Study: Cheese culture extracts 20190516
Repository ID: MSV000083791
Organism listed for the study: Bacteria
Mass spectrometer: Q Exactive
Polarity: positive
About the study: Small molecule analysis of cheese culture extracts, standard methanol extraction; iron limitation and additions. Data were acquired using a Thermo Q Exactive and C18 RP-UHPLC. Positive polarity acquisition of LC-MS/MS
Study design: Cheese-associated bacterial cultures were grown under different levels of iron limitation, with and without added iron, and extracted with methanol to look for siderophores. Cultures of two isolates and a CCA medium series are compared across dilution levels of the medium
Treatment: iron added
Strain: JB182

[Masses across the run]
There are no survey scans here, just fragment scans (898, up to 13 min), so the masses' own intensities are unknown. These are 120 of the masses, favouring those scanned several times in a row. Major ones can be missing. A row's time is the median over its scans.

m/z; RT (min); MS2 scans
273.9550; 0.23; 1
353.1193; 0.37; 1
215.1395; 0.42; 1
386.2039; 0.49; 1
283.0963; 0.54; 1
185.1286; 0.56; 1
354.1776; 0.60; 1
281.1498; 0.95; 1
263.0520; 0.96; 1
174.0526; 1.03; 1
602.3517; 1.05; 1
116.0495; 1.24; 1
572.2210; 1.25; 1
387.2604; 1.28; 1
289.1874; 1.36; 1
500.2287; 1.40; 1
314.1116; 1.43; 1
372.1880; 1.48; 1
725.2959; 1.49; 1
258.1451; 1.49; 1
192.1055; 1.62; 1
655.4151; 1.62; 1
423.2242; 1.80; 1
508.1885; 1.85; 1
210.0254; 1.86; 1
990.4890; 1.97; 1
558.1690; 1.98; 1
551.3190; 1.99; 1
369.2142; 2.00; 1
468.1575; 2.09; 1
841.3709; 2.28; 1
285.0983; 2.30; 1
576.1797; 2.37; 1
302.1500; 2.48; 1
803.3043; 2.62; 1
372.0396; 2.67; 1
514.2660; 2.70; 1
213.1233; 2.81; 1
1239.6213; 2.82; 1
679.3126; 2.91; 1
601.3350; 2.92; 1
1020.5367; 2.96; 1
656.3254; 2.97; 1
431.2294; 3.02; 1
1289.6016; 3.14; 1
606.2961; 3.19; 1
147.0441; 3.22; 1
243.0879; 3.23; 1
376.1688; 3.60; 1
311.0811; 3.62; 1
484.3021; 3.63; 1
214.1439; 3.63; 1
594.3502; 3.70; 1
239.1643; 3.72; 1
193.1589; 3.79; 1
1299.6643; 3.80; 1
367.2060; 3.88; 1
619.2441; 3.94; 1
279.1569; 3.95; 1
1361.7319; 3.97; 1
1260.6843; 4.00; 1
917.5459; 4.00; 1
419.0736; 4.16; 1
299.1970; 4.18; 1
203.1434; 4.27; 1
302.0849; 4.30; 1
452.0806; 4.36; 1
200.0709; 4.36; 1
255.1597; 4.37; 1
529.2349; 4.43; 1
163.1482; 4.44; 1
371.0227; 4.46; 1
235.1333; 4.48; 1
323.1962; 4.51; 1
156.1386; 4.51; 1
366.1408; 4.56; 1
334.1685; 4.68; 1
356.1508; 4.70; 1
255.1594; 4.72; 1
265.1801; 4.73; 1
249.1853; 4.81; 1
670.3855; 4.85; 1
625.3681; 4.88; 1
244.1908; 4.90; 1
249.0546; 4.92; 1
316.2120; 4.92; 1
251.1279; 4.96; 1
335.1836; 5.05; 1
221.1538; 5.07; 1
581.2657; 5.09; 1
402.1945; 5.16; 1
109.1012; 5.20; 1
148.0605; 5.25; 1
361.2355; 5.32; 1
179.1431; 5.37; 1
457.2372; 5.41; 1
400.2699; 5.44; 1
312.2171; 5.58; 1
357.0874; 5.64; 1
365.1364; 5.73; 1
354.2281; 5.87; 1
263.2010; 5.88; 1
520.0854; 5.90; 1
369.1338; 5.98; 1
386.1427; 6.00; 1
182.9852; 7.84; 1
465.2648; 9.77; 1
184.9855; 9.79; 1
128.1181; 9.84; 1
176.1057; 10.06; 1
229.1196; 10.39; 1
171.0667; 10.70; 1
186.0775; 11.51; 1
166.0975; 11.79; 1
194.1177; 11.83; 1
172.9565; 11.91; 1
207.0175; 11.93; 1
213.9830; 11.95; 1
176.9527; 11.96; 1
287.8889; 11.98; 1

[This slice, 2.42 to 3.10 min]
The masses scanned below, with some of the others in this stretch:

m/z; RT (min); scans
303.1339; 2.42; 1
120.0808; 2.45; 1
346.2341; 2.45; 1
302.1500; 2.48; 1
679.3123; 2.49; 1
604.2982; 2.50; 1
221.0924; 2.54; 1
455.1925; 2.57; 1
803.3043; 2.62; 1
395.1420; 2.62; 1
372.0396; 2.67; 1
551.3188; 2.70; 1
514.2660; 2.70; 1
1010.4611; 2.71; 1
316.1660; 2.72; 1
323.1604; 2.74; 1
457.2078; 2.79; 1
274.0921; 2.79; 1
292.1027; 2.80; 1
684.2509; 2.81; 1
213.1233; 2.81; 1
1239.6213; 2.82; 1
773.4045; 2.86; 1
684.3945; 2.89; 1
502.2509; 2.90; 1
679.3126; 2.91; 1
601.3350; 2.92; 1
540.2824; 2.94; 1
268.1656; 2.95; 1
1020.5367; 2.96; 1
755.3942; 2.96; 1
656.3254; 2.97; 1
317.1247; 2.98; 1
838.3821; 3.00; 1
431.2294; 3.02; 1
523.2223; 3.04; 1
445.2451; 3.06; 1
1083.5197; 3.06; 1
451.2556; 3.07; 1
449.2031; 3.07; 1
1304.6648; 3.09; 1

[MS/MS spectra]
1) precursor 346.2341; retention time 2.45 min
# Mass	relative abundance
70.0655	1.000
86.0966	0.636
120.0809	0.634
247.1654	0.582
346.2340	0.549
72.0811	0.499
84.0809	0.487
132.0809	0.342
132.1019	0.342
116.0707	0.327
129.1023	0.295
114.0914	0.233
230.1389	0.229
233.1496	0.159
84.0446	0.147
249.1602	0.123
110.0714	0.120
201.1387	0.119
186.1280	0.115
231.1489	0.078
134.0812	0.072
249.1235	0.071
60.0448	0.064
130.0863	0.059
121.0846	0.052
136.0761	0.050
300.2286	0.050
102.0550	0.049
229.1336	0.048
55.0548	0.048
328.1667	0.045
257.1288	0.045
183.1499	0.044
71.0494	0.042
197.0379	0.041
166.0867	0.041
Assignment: Ion C16H32N3O5+, likely [M+H]+ of C16H31N3O5; structure open. Confidence 0.77.
Peak assignments: 346.2340 C16H32N3O5+ (precursor); 300.2286 C15H30N3O3+ (CH2O2 lost); 249.1602 C14H21N2O2+; 247.1654 C11H23N2O4+ (C5H9NO lost); 233.1496 C10H21N2O4+; 231.1489 C14H19N2O+; 230.1389 C11H20NO4+; 229.1336 C14H17N2O+; 201.1387 C13H17N2+; 186.1280 C13H16N+; 183.1499 C10H19N2O+; 166.0867 C9H12NO2+; 136.0761 C8H10NO+; 134.0812 C5H12NO3+; 132.1019 C6H14NO2+; 132.0809 C9H10N+; 130.0863 C6H12NO2+; 129.1023 C6H13N2O+; 120.0809 C8H10N+; 116.0707 C5H10NO2+; 114.0914 C6H12NO+; 110.0714 C5H8N3+; 102.0550 C4H8NO2+; 86.0966 C5H12N+; 84.0809 C5H10N+; 84.0446 C4H6NO+; 72.0811 C4H10N+; 71.0494 C4H7O+; 70.0655 C4H8N+; 60.0448 C2H6NO+; 55.0548 C4H7+
Chance of each structure for C16H31N3O5 [M+H]+: Ile-Thr-Ile, CCC(C)C(N)C(=O)NC(C(=O)NC(C(=O)O)C(C)CC)C(C)O 14%; none of these 86%

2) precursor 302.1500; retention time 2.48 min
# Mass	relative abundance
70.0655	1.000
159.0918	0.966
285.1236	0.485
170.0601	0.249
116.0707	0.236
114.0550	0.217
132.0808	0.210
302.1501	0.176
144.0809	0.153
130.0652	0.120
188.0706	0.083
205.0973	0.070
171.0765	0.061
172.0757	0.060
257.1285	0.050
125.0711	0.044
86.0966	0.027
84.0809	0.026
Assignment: Likely trp-pro, NC(Cc1c[nH]c2ccccc12)C(=O)N1CCCC1C(=O)O or a close isomer (C16H19N3O3, [M+H]+). Confidence 0.75.
Peak assignments: 302.1501 C16H20N3O3+ (precursor); 285.1236 C16H17N2O3+ (NH3 lost); 257.1285 C15H17N2O2+ (CH3NO lost); 205.0973 C11H13N2O2+ (C5H7NO lost); 188.0706 C11H10NO2+; 172.0757 C11H10NO+; 171.0765 C7H11N2O3+; 170.0601 C11H8NO+; 159.0918 C10H11N2+; 144.0809 C10H10N+; 132.0808 C9H10N+; 130.0652 C9H8N+; 125.0711 C6H9N2O+; 116.0707 C5H10NO2+; 114.0550 C5H8NO2+; 70.0655 C4H8N+

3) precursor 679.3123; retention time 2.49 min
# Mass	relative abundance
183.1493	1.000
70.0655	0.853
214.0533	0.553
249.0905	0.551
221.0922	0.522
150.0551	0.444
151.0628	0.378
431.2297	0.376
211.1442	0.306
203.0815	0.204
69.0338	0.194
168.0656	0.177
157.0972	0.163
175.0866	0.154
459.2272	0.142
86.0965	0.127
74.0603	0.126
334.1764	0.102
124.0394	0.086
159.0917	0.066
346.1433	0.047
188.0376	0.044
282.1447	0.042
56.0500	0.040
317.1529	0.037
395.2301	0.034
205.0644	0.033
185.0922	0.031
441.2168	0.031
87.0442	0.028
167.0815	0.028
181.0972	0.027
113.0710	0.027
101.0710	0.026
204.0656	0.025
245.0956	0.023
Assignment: Ion C31H47N6O9S+, likely [M+H]+ of C31H46N6O9S; structure open. Confidence 0.81.
Peak assignments: 334.1764 C17H24N3O4+; 282.1447 C13H20N3O4+; 221.0922 C11H13N2O3+; 214.0533 C9H12NO3S+; 211.1442 C11H19N2O2+; 203.0815 C11H11N2O2+; 188.0376 C7H10NO3S+; 183.1493 C10H19N2O+; 175.0866 C10H11N2O+; 168.0656 C8H10NO3+; 159.0917 C10H11N2+; 157.0972 C7H13N2O2+; 151.0628 C8H9NO2+•; 150.0551 C8H8NO2+; 124.0394 C6H6NO2+; 86.0965 C5H12N+; 74.0603 C3H8NO+; 70.0655 C4H8N+; 69.0338 C4H5O+; 56.0500 C3H6N+

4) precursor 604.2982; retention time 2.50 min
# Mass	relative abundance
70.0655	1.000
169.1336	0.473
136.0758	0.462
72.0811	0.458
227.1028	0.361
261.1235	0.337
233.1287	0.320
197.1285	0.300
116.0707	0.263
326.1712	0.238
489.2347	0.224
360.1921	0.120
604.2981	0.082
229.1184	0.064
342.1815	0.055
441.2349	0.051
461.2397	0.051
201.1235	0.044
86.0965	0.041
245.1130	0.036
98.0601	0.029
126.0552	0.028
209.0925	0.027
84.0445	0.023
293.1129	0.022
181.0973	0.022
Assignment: Likely beta-casochemotide-1, CC(C)C(NC(=O)C1CCCN1C(=O)C(N)Cc1ccc(O)cc1)C(=O)NC(CCC(=O)O)C(=O)N1CCCC1C(=O)O or a close isomer (C29H41N5O9, [M+H]+). Confidence 0.77.
Peak assignments: 604.2981 C29H42N5O9+ (precursor); 489.2347 C24H33N4O7+; 461.2397 C23H33N4O6+; 441.2349 C20H33N4O7+; 360.1921 C19H26N3O4+; 342.1815 C19H24N3O3+; 326.1712 C15H24N3O5+; 261.1235 C14H17N2O3+; 233.1287 C13H17N2O2+; 229.1184 C10H17N2O4+; 227.1028 C10H15N2O4+; 201.1235 C9H17N2O3+; 197.1285 C10H17N2O2+; 169.1336 C9H17N2O+; 136.0758 C8H10NO+; 116.0707 C5H10NO2+; 86.0965 C5H12N+; 72.0811 C4H10N+; 70.0655 C4H8N+

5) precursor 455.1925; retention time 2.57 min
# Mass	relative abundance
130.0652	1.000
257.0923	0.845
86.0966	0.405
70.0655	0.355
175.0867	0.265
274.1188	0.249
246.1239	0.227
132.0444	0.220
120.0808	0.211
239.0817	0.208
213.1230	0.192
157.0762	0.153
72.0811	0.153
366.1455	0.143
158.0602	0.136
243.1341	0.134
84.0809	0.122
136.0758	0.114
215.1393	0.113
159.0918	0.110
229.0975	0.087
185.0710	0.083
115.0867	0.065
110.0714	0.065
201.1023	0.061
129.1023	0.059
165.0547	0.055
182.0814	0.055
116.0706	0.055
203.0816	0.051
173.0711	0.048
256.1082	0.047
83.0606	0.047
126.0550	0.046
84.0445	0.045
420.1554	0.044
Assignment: Ion C23H27N4O6+, likely [M+H]+ of C23H26N4O6; structure open. Confidence 0.78.
Peak assignments: 420.1554 C23H22N3O5+ (H2O + NH3 lost); 366.1455 C20H20N3O4+ (C3H7NO2 lost); 274.1188 C14H16N3O3+; 257.0923 C14H13N2O3+; 256.1082 C14H14N3O2+; 246.1239 C13H16N3O2+; 243.1341 C11H19N2O4+; 239.0817 C14H11N2O2+; 229.0975 C13H13N2O2+; 215.1393 C10H19N2O3+; 213.1230 C10H17N2O3+; 203.0816 C11H11N2O2+; 201.1023 C12H13N2O+; 185.0710 C11H9N2O+; 182.0814 C9H12NO3+; 175.0867 C10H11N2O+; 173.0711 C10H9N2O+; 165.0547 C9H9O3+; 159.0918 C10H11N2+; 158.0602 C10H8NO+; 157.0762 C10H9N2+; 136.0758 C8H10NO+; 132.0444 C8H6NO+; 130.0652 C9H8N+; 129.1023 C6H13N2O+; 126.0550 C6H8NO2+; 120.0808 C8H10N+; 116.0706 C5H10NO2+; 115.0867 C5H11N2O+; 110.0714 C5H8N3+; 86.0966 C5H12N+; 84.0809 C5H10N+; 84.0445 C4H6NO+; 83.0606 C4H7N2+; 72.0811 C4H10N+; 70.0655 C4H8N+

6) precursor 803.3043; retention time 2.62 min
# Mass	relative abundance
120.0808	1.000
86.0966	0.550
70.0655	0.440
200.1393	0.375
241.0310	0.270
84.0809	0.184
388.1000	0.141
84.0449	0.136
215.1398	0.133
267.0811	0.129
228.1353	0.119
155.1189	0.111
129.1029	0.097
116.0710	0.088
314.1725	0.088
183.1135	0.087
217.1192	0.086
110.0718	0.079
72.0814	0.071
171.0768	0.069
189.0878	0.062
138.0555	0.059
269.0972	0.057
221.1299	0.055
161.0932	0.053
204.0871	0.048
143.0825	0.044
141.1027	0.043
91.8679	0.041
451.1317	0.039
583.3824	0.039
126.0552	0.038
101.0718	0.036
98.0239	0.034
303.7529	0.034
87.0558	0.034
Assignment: By mass alone: 171.0768 C7H11N2O3+, 138.0555 C7H8NO2+, 129.1029 C6H13N2O+, 120.0808 C8H10N+, 116.0710 C5H10NO2+, 86.0966 C5H12N+, 84.0809 C5H10N+, 84.0449 C4H6NO+, 72.0814 C4H10N+, 70.0655 C4H8N+.

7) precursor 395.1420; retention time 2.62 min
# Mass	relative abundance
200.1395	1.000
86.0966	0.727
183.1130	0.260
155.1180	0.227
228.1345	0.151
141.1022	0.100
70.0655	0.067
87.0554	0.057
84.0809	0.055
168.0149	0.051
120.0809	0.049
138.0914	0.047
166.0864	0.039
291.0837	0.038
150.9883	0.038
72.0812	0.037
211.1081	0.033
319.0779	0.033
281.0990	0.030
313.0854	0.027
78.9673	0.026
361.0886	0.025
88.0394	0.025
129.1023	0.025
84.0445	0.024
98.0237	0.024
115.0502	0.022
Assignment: Tentative composition C16H24N2NaO8+. Another ion of the same compound would help confirm this. Confidence 0.53.
Peak assignments: 183.1130 C9H15N2O2+; 168.0149 C3H6NO7+; 155.1180 C8H15N2O+; 141.1022 C7H13N2O+; 138.0914 C8H12NO+; 120.0809 C8H10N+; 87.0554 C3H7N2O+; 86.0966 C5H12N+; 84.0809 C5H10N+; 70.0655 C4H8N+

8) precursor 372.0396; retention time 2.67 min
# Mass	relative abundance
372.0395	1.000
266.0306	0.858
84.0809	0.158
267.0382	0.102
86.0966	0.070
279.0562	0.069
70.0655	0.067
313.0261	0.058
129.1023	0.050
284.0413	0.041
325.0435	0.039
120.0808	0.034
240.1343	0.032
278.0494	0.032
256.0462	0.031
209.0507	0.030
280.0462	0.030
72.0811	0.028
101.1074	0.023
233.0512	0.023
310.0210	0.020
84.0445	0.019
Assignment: Ranked ion formulas (unconfirmed): C16H13F2KN3OS+, score 0.59. The first would be C16H13F2N3OS as [M+K]+. Under C16H13F2KN3OS+: fragment formulas: 84.0809 C5H10N+, 70.0655 C4H8N+.

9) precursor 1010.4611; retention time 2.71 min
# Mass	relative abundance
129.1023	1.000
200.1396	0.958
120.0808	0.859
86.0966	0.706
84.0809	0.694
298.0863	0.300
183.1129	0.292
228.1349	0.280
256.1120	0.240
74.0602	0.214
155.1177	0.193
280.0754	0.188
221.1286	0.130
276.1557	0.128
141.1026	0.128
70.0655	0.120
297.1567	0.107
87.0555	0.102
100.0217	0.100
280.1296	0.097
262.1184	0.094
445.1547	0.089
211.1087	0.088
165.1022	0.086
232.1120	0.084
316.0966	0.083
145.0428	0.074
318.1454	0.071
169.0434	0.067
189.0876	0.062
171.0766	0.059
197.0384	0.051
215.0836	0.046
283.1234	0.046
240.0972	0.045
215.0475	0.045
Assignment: By mass alone: 171.0766 C7H11N2O3+, 165.1022 C9H13N2O+, 155.1177 C8H15N2O+, 141.1026 C7H13N2O+, 129.1023 C6H13N2O+, 120.0808 C8H10N+, 87.0555 C3H7N2O+, 86.0966 C5H12N+, 84.0809 C5H10N+, 74.0602 C3H8NO+, 70.0655 C4H8N+.

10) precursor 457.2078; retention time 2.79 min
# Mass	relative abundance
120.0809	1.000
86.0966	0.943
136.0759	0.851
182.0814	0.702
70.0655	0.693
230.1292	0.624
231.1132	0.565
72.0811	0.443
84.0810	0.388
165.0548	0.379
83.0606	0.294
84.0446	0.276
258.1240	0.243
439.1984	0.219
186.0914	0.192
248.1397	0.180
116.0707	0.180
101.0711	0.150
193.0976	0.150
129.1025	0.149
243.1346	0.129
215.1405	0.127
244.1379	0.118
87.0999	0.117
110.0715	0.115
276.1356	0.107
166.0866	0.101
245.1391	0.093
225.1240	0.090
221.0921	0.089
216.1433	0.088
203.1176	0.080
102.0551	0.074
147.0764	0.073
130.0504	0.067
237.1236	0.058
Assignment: Likely Gln-Phe-Tyr, NC(=O)CCC(N)C(=O)NC(Cc1ccccc1)C(=O)NC(Cc1ccc(O)cc1)C(=O)O or a close isomer (C23H28N4O6, [M+H]+). Confidence 0.74.
Peak assignments: 439.1984 C23H27N4O5+ (H2O lost); 276.1356 C14H18N3O3+; 258.1240 C14H16N3O2+; 248.1397 C13H18N3O2+; 243.1346 C11H19N2O4+; 237.1236 C12H17N2O3+; 231.1132 C13H15N2O2+; 230.1292 C13H16N3O+; 225.1240 C11H17N2O3+; 221.0921 C11H13N2O3+; 203.1176 C12H15N2O+; 193.0976 C10H13N2O2+; 186.0914 C12H12NO+; 182.0814 C9H12NO3+; 166.0866 C9H12NO2+; 165.0548 C9H9O3+; 147.0764 C5H11N2O3+; 136.0759 C8H10NO+; 130.0504 C5H8NO3+; 129.1025 C6H13N2O+; 120.0809 C8H10N+; 116.0707 C5H10NO2+; 110.0715 C5H8N3+; 102.0551 C4H8NO2+; 101.0711 C4H9N2O+; 86.0966 C5H12N+; 84.0810 C5H10N+; 84.0446 C4H6NO+; 83.0606 C4H7N2+; 72.0811 C4H10N+; 70.0655 C4H8N+

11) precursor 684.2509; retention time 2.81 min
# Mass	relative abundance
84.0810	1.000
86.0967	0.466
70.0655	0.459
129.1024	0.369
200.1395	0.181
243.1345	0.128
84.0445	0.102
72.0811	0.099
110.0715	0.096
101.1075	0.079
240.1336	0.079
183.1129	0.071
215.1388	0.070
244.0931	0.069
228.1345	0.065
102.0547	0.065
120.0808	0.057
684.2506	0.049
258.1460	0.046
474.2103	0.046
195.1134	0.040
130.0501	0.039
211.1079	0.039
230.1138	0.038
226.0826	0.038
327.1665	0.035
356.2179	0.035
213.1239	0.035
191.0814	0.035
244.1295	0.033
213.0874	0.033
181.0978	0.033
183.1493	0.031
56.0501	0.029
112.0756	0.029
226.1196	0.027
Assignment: By mass alone: 129.1024 C6H13N2O+, 120.0808 C8H10N+, 110.0715 C5H8N3+, 102.0547 C4H8NO2+, 101.1075 C5H13N2+, 86.0967 C5H12N+, 84.0810 C5H10N+, 84.0445 C4H6NO+, 72.0811 C4H10N+, 70.0655 C4H8N+.

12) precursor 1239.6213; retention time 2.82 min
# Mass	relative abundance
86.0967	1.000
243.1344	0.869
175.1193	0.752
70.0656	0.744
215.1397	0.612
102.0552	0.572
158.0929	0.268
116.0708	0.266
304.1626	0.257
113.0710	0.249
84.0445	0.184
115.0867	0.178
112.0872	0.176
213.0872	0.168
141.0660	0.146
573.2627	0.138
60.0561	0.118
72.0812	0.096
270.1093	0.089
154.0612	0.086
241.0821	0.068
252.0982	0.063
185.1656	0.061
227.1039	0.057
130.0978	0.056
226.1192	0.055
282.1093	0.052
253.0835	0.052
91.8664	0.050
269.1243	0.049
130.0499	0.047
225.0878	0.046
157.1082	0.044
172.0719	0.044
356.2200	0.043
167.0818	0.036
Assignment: By mass alone: 158.0929 C6H12N3O2+, 154.0612 C6H8N3O2+, 141.0660 C6H9N2O2+, 130.0978 C5H12N3O+, 116.0708 C5H10NO2+, 115.0867 C5H11N2O+, 113.0710 C5H9N2O+, 112.0872 C5H10N3+, 102.0552 C4H8NO2+, 86.0967 C5H12N+, 84.0445 C4H6NO+, 72.0812 C4H10N+, 70.0656 C4H8N+.

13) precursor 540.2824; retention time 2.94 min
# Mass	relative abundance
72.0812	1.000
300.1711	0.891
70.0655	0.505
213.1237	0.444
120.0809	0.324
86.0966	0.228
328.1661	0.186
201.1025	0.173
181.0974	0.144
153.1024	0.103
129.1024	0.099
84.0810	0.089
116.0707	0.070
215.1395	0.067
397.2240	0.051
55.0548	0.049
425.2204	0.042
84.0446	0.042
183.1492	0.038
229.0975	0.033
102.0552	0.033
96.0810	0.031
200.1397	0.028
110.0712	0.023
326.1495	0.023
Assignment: Tentative composition C28H38N5O6+. Confidence 0.89.
Peak assignments: 397.2240 C22H29N4O3+; 328.1661 C18H22N3O3+; 300.1711 C17H22N3O2+; 215.1395 C10H19N2O3+; 213.1237 C10H17N2O3+; 201.1025 C12H13N2O+; 181.0974 C9H13N2O2+; 153.1024 C8H13N2O+; 129.1024 C6H13N2O+; 120.0809 C8H10N+; 116.0707 C5H10NO2+; 86.0966 C5H12N+; 84.0810 C5H10N+; 84.0446 C4H6NO+; 72.0812 C4H10N+; 70.0655 C4H8N+; 55.0548 C4H7+

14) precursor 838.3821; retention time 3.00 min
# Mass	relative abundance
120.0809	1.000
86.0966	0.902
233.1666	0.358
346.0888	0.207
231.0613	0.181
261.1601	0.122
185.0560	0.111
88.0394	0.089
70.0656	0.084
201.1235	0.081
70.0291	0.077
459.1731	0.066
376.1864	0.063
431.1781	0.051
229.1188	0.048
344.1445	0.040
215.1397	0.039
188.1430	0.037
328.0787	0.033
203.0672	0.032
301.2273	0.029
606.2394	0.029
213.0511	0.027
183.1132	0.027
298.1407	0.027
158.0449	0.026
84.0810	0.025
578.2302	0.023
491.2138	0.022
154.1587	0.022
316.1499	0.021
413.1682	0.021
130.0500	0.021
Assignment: Tentative composition C37H56N7O15+. Confidence 0.70.
Peak assignments: 376.1864 C19H26N3O5+; 261.1601 C15H21N2O2+; 231.0613 C8H11N2O6+; 229.1188 C10H17N2O4+; 201.1235 C9H17N2O3+; 185.0560 C7H9N2O4+; 120.0809 C8H10N+; 88.0394 C3H6NO2+; 86.0966 C5H12N+; 70.0656 C4H8N+; 70.0291 C3H4NO+

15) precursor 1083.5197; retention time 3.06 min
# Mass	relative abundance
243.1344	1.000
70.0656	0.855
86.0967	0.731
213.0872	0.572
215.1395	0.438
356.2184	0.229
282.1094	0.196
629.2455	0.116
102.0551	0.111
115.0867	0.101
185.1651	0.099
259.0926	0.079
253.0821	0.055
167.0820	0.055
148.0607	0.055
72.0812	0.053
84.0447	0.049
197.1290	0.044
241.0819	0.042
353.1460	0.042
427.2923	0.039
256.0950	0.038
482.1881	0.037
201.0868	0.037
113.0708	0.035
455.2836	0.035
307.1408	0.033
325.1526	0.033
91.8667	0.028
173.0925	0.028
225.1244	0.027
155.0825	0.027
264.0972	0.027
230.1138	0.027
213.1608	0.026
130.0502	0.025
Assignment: By mass alone: 167.0820 C8H11N2O2+, 148.0607 C5H10NO4+, 115.0867 C5H11N2O+, 102.0551 C4H8NO2+, 86.0967 C5H12N+, 72.0812 C4H10N+, 70.0656 C4H8N+.

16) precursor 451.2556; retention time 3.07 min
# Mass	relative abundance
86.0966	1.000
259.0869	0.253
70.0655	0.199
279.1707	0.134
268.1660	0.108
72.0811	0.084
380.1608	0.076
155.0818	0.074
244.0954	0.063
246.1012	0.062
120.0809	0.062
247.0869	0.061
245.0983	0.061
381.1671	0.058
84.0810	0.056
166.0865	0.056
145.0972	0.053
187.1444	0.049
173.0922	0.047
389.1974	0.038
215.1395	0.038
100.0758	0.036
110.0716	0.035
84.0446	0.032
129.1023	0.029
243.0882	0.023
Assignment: Tentative composition C22H35N4O6+. Confidence 0.55.
Peak assignments: 279.1707 C15H23N2O3+; 268.1660 C13H22N3O3+; 247.0869 C16H11N2O+; 187.1444 C9H19N2O2+; 173.0922 C7H13N2O3+; 166.0865 C9H12NO2+; 155.0818 C7H11N2O2+; 145.0972 C6H13N2O2+; 120.0809 C8H10N+; 86.0966 C5H12N+; 84.0810 C5H10N+; 72.0811 C4H10N+; 70.0655 C4H8N+

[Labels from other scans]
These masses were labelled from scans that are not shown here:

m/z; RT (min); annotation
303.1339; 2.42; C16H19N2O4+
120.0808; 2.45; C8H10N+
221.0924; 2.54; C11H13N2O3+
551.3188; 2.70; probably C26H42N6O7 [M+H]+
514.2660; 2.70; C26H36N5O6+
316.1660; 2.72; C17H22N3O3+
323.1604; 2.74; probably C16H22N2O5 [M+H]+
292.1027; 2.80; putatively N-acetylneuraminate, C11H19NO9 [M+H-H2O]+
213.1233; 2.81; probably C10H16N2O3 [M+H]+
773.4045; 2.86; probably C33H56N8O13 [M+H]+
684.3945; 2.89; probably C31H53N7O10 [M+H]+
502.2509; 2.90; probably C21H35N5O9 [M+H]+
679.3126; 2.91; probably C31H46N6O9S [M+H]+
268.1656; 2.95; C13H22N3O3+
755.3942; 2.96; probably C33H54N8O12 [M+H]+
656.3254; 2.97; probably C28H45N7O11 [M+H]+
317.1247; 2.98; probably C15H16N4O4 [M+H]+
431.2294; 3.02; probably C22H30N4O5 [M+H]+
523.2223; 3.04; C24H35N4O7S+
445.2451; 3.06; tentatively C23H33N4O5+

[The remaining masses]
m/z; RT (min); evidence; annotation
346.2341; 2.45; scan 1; probably C16H31N3O5 [M+H]+
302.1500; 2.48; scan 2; likely trp-pro or an isomer, C16H19N3O3 [M+H]+
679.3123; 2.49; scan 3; probably C31H46N6O9S [M+H]+
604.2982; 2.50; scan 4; likely beta-casochemotide-1 or an isomer, C29H41N5O9 [M+H]+
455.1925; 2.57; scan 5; probably C23H26N4O6 [M+H]+
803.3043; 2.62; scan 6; no label
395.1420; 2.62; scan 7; tentatively C16H24N2NaO8+
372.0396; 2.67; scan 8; no label
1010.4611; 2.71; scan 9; no label
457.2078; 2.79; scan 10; likely Gln-Phe-Tyr or an isomer, C23H28N4O6 [M+H]+
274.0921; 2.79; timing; probably [M+H-2H2O]+ of the molecule that gives 292.1027 (putatively N-acetylneuraminate)
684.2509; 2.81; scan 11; no label
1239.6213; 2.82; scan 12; no label
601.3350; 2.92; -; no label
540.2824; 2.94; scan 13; tentatively C28H38N5O6+
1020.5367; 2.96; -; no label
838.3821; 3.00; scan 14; tentatively C37H56N7O15+
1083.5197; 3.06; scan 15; no label
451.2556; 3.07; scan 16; tentatively C22H35N4O6+
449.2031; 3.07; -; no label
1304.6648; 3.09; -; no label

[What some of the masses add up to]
- At 2.80 min, 2 masses probably come from one molecule, putatively N-acetylneuraminate (C11H19NO9): 292.1027 [M+H-H2O]+ and 274.0921 [M+H-2H2O]+.